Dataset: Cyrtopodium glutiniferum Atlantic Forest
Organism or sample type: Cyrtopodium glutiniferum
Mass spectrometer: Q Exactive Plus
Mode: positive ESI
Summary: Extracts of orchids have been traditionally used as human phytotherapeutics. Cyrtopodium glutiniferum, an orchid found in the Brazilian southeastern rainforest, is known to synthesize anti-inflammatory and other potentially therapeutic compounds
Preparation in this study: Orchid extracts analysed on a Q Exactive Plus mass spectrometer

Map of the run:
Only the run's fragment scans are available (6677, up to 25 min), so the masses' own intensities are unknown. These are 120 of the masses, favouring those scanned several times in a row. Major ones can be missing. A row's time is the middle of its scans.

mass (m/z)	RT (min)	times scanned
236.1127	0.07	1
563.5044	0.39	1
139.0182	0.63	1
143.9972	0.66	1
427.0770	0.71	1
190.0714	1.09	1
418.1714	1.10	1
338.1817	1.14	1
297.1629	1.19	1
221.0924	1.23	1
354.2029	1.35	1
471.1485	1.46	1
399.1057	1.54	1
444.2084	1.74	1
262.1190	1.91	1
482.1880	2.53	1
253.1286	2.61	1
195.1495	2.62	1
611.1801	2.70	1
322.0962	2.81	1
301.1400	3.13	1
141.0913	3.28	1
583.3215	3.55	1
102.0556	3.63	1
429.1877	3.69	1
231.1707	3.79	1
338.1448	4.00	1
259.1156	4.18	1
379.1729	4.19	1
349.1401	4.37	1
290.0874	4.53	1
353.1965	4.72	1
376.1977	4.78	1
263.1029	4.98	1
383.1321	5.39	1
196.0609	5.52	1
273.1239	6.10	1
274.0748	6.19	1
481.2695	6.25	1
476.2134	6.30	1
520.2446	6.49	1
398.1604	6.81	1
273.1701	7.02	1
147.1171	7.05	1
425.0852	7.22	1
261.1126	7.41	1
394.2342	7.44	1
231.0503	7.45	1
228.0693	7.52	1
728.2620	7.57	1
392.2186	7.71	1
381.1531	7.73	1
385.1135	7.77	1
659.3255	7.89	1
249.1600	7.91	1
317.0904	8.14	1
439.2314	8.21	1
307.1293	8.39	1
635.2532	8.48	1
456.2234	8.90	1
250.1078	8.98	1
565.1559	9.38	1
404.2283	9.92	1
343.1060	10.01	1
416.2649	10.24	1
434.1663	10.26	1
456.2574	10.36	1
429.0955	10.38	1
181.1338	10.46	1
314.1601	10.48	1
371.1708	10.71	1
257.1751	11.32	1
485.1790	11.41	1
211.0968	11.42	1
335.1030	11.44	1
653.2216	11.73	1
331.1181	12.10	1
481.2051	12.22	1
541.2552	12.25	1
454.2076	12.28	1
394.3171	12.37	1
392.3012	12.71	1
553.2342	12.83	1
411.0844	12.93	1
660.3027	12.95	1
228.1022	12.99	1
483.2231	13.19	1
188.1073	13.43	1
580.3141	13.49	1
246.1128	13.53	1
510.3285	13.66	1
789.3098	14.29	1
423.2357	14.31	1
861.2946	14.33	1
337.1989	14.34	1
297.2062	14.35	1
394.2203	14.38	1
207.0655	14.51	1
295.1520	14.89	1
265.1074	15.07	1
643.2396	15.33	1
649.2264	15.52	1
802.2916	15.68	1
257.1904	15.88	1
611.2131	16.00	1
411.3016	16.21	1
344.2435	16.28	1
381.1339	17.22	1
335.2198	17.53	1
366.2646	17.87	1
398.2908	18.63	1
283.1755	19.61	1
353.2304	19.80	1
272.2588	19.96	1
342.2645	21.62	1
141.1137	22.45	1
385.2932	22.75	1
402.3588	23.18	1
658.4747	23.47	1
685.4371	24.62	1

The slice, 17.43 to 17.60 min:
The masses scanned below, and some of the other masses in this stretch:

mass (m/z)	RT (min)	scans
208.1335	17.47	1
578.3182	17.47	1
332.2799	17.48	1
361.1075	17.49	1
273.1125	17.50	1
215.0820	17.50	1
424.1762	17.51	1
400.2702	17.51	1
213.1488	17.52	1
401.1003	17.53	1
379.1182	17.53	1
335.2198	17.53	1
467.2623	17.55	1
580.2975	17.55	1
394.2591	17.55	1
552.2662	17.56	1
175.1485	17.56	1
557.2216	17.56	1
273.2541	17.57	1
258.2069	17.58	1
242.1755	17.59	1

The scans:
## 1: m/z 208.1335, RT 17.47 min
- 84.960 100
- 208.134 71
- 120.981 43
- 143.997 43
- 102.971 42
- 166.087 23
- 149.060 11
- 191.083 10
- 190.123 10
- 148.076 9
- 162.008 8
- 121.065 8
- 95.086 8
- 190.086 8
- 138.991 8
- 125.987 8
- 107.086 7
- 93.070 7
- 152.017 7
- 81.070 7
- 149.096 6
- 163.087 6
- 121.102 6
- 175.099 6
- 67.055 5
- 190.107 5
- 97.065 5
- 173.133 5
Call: Tentative composition C12H18NO2+. The call may need more than this one scan. Much of the strong signal is not assigned to this ion.

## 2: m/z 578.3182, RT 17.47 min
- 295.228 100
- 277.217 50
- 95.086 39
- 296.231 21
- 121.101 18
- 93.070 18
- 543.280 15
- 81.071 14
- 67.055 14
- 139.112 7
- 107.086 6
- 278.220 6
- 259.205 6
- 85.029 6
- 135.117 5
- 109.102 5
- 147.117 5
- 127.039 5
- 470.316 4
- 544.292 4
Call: Ion C27H48NO12+, likely [M+NH4]+ of C27H44O12; structure open.
Peak assignments: 295.228 = C18H31O3+; 277.217 = C18H29O2+; 147.117 = C11H15+; 139.112 = C9H15O+; 135.117 = C10H15+; 127.039 = C6H7O3+; 121.101 = C9H13+; 109.102 = C8H13+; 107.086 = C8H11+; 95.086 = C7H11+; 93.070 = C7H9+; 85.029 = C4H5O2+; 81.071 = C6H9+; 67.055 = C5H7+

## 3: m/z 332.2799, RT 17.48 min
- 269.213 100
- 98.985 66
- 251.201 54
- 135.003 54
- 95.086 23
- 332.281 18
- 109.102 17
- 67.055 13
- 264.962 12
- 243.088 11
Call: Tentative composition C18H38NO4+.

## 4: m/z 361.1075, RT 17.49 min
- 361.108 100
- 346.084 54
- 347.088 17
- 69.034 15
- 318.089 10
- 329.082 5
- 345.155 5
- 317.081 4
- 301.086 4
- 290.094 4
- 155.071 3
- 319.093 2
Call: Composition C22H17O5+; not identified further.
Peak assignments: 361.108 = C22H17O5+ precursor; 346.084 = C21H14O5+•; 329.082 = C21H13O4+ (loss of CH4O); 318.089 = C20H14O4+•; 69.034 = C4H5O+
Structure candidates for C22H16O5 [M+H]+, most likely first: latinone, COC1=CC(=O)c2cc(-c3ccccc3)c3cc(O)c(OC)cc3c2C1=O, p=12%; COc1ccc(C=C2c3cccc(O)c3C(=O)c3c(O)cccc32)cc1O, p=4%; other, p=84%

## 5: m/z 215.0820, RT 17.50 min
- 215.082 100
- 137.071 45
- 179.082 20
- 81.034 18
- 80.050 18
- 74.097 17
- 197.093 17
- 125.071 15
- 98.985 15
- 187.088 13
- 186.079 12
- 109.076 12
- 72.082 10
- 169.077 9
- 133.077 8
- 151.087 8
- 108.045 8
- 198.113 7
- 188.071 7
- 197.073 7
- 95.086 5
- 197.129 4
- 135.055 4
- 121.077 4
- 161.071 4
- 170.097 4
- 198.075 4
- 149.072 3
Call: Composition C12H11N2O2+; not identified further.

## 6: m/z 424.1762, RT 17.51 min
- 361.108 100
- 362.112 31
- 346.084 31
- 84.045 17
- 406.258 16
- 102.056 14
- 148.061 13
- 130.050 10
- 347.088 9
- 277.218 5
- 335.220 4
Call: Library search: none. No formula scored well. Small ions: 130.050 C5H8NO3+, 102.056 C4H8NO2+, 84.045 C4H6NO+.

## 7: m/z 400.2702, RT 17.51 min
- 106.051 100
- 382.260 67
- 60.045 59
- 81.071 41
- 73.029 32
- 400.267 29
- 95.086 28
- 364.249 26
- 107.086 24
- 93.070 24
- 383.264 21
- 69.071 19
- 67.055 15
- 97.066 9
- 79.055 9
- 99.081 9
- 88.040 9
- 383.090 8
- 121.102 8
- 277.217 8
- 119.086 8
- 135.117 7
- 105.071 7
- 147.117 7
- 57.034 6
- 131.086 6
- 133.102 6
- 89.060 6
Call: Ion C21H38NO6+, likely [M+H]+ of C21H37NO6; structure open.
Peak assignments: 400.267 = C21H38NO6+ precursor; 382.260 = C21H36NO5+ (loss of H2O); 147.117 = C11H15+; 135.117 = C10H15+; 133.102 = C10H13+; 131.086 = C10H11+; 121.102 = C9H13+; 119.086 = C9H11+; 107.086 = C8H11+; 106.051 = C3H8NO3+; 105.071 = C8H9+; 99.081 = C6H11O+; 97.066 = C6H9O+; 95.086 = C7H11+; 93.070 = C7H9+; 88.040 = C3H6NO2+; 81.071 = C6H9+; 79.055 = C6H7+; 73.029 = C3H5O2+; 69.071 = C5H9+; 67.055 = C5H7+; 60.045 = C2H6NO+; 57.034 = C3H5O+

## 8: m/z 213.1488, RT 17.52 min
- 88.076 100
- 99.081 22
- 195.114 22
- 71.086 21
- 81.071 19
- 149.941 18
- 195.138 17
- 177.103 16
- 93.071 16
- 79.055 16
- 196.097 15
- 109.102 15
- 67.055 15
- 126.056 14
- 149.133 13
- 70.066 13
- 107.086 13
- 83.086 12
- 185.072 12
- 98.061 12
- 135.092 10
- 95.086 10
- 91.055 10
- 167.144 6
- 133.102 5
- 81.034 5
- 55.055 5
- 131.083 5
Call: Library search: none. No formula scored well. Mass differences fit H2O to 195.138, CH2O2 + H2O to 149.133. Small ions: 167.144 C11H19O+, 149.133 C11H17+, 109.102 C8H13+, 107.086 C8H11+, 99.081 C6H11O+, 95.086 C7H11+, 93.071 C7H9+, 83.086 C6H11+, 81.071 C6H9+, 81.034 C5H5O+, 79.055 C6H7+, 71.086 C5H11+.

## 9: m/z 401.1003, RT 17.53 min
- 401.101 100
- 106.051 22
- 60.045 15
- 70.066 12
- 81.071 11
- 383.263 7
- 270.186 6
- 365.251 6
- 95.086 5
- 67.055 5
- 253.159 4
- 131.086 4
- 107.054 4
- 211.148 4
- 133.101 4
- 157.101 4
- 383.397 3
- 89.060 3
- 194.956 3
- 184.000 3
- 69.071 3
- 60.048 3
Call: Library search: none. No formula scored well. Small ions: 133.101 C10H13+, 106.051 C3H8NO3+, 95.086 C7H11+, 89.060 C4H9O2+, 81.071 C6H9+, 70.066 C4H8N+, 67.055 C5H7+, 60.045 C2H6NO+.

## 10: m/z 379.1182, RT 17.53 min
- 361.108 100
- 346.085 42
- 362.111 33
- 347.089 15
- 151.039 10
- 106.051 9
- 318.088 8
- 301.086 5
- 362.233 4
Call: Ion C22H19O6+, likely [M+H]+ of C22H18O6; structure open.

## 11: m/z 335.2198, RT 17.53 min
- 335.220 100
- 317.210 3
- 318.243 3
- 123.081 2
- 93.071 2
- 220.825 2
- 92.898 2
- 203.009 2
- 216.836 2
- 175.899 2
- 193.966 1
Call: Tentative composition C18H32NaO4+.

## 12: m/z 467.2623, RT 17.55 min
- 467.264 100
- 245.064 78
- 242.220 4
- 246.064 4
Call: Tentative composition C23H40NaO8+.
Peak assignments: 467.264 = C23H40NaO8+ precursor; 245.064 = C8H14NaO7+

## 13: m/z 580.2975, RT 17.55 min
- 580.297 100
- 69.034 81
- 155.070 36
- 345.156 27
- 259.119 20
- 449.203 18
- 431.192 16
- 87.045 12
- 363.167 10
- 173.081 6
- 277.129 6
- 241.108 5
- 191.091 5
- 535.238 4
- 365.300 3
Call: Ion C26H46NO13+, likely [M+NH4]+ of C26H42O13; structure open. Likely class: Carboxylic acids and derivatives.
Peak assignments: 580.297 = C26H46NO13+ precursor; 363.167 = C16H27O9+; 345.156 = C16H25O8+; 277.129 = C12H21O7+; 259.119 = C12H19O6+; 241.108 = C12H17O5+; 173.081 = C8H13O4+; 155.070 = C8H11O3+; 87.045 = C4H7O2+; 69.034 = C4H5O+
Structure candidates for C26H42O13 [M+NH4]+, most likely first: CCOC(=O)CC(C)OC(=O)CC(C)OC(=O)CC(C)OC(=O)CC(C)OC(=O)CC(C)OC(=O)CC(C)O (in silico), p=22%; other, p=78%

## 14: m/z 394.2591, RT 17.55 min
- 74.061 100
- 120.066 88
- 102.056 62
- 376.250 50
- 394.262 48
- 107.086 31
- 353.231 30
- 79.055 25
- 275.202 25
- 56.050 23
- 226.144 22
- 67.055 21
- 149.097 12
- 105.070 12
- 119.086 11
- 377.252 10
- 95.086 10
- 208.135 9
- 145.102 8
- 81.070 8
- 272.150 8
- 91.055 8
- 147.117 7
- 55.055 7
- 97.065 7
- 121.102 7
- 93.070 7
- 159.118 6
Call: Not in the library, but it fragments like FA 18:3 amide of threonine offset by +13.9793 = +O -H2. So [M+H]+ of C22H35NO5. The link is tentative.
Peak assignments: 394.262 = C22H36NO5+ precursor; 376.250 = C22H34NO4+ (loss of H2O); 275.202 = C18H27O2+; 159.118 = C12H15+; 149.097 = C10H13O+; 147.117 = C11H15+; 145.102 = C11H13+; 121.102 = C9H13+; 120.066 = C4H10NO3+; 119.086 = C9H11+; 107.086 = C8H11+; 105.070 = C8H9+; 102.056 = C4H8NO2+; 97.065 = C6H9O+; 95.086 = C7H11+; 93.070 = C7H9+; 91.055 = C7H7+; 81.070 = C6H9+; 79.055 = C6H7+; 74.061 = C3H8NO+; 67.055 = C5H7+; 56.050 = C3H6N+; 55.055 = C4H7+

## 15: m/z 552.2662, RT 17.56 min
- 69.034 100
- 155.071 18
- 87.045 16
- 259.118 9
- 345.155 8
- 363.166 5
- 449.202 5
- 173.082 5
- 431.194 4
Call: [M+NH4]+ of C24H38O13, probably CC(O)CC(=O)OC(C)CC(=O)OC(C)CC(=O)OC(C)CC(=O)OC(C)CC(=O)OC(C)CC(=O)O. Likely class: Carboxylic acids and derivatives.
Peak assignments: 431.194 = C20H31O10+; 345.155 = C16H25O8+; 259.118 = C12H19O6+; 173.082 = C8H13O4+; 155.071 = C8H11O3+; 87.045 = C4H7O2+; 69.034 = C4H5O+
Structure candidates for C24H38O13 [M+NH4]+, most likely first: CC(O)CC(=O)OC(C)CC(=O)OC(C)CC(=O)OC(C)CC(=O)OC(C)CC(=O)OC(C)CC(=O)O, p=78%; other, p=22%

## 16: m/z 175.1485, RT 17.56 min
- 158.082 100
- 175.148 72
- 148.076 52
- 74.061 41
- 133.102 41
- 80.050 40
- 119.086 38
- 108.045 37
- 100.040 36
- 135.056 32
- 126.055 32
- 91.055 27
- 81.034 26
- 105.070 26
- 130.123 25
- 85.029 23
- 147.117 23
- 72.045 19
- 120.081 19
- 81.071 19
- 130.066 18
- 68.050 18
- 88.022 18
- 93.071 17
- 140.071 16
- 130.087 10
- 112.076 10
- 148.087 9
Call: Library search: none. No formula scored well. Mass differences fit C2H4 to 147.117, C3H6 to 133.102, C4H8 to 119.086. Small ions: 147.117 C11H15+, 133.102 C10H13+, 119.086 C9H11+, 105.070 C8H9+, 93.071 C7H9+, 91.055 C7H7+, 81.071 C6H9+.

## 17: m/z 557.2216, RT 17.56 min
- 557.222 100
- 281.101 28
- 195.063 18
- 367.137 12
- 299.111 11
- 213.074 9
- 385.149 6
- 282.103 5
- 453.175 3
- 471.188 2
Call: Appears at about the same time as scan 15, and the two masses fit one molecule, C24H38O13, as [M+NH4]+ there and [M+Na]+ here. [M+Na]+ of C24H38O13, probably CC(O)CC(=O)OC(C)CC(=O)OC(C)CC(=O)OC(C)CC(=O)OC(C)CC(=O)OC(C)CC(=O)O. Likely class: Carboxylic acids and derivatives.
Peak assignments: 557.222 = C24H38NaO13+ precursor; 453.175 = C20H30NaO10+; 385.149 = C16H26NaO9+; 367.137 = C16H24NaO8+; 299.111 = C12H20NaO7+; 281.101 = C12H18NaO6+; 213.074 = C8H14NaO5+; 195.063 = C8H12NaO4+
Structure candidates for C24H38O13 [M+Na]+, most likely first: CC(O)CC(=O)OC(C)CC(=O)OC(C)CC(=O)OC(C)CC(=O)OC(C)CC(=O)OC(C)CC(=O)O, p=79%; other, p=21%

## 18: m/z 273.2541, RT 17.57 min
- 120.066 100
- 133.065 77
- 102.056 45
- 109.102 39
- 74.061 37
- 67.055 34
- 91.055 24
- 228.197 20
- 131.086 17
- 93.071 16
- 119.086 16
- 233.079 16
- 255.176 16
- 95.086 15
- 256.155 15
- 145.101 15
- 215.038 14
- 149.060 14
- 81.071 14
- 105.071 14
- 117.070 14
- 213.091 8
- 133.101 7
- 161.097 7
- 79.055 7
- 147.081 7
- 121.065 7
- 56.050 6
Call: Tentative composition C15H33N2O2+. The call may need more than this one scan.
Peak assignments: 228.197 = C13H26NO2+ (loss of C2H7N); 145.101 = C11H13+; 133.101 = C10H13+; 131.086 = C10H11+; 121.065 = C8H9O+; 119.086 = C9H11+; 117.070 = C9H9+; 109.102 = C8H13+; 105.071 = C8H9+; 102.056 = C4H8NO2+; 95.086 = C7H11+; 93.071 = C7H9+; 91.055 = C7H7+; 81.071 = C6H9+; 79.055 = C6H7+; 74.061 = C3H8NO+; 67.055 = C5H7+; 56.050 = C3H6N+

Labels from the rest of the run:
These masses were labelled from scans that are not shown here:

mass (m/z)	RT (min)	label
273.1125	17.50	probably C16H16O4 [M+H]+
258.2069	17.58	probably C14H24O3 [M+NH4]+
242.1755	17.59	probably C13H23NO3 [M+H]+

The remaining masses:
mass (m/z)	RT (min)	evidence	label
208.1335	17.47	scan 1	tentatively C12H18NO2+ (the spectrum may be mixed)
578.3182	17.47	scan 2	probably C27H44O12 [M+NH4]+
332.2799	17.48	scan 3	tentatively C18H38NO4+
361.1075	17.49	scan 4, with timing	probably [M+H-H2O]+ of the molecule that gives 379.1182 (C22H18O6)
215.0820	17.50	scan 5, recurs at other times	probably C12H11N2O2+ (perhaps background, or a peak's tail)
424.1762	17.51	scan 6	not assigned
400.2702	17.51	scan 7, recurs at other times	probably C21H37NO6 [M+H]+ (perhaps background, or a peak's tail)
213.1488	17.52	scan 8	not assigned
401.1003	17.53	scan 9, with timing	probably [M+Na]+ of the molecule that gives 379.1182 (C22H18O6)
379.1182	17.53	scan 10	probably C22H18O6 [M+H]+
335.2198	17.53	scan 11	tentatively C18H32NaO4+
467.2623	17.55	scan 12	tentatively C23H40NaO8+
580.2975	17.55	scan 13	probably C26H42O13 [M+NH4]+
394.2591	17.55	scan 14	probably C22H35NO5 [M+H]+
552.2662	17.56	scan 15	likely CC(O)CC(=O)OC(C)CC(=O)OC(C)CC(=O)OC(C)CC(=O)OC(C)CC(=O)OC(C)CC(=O)O, C24H38O13 [M+NH4]+, usually a lab contaminant
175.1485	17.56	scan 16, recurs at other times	not assigned (perhaps background, or a peak's tail)
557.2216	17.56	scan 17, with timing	probably [M+Na]+ of the molecule that gives 552.2662 (C24H38O13), usually a lab contaminant
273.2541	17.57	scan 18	tentatively C15H33N2O2+

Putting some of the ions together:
- At 17.53 min, 3 masses probably come from one molecule, C22H18O6: 379.1182 [M+H]+, 401.1003 [M+Na]+ and 361.1075 [M+H-H2O]+.
- At 17.56 min, 2 masses probably come from one molecule, likely CC(O)CC(=O)OC(C)CC(=O)OC(C)CC(=O)OC(C)CC(=O)OC(C)CC(=O)OC(C)CC(=O)O (C24H38O13), usually a lab contaminant: 552.2662 [M+NH4]+ and 557.2216 [M+Na]+.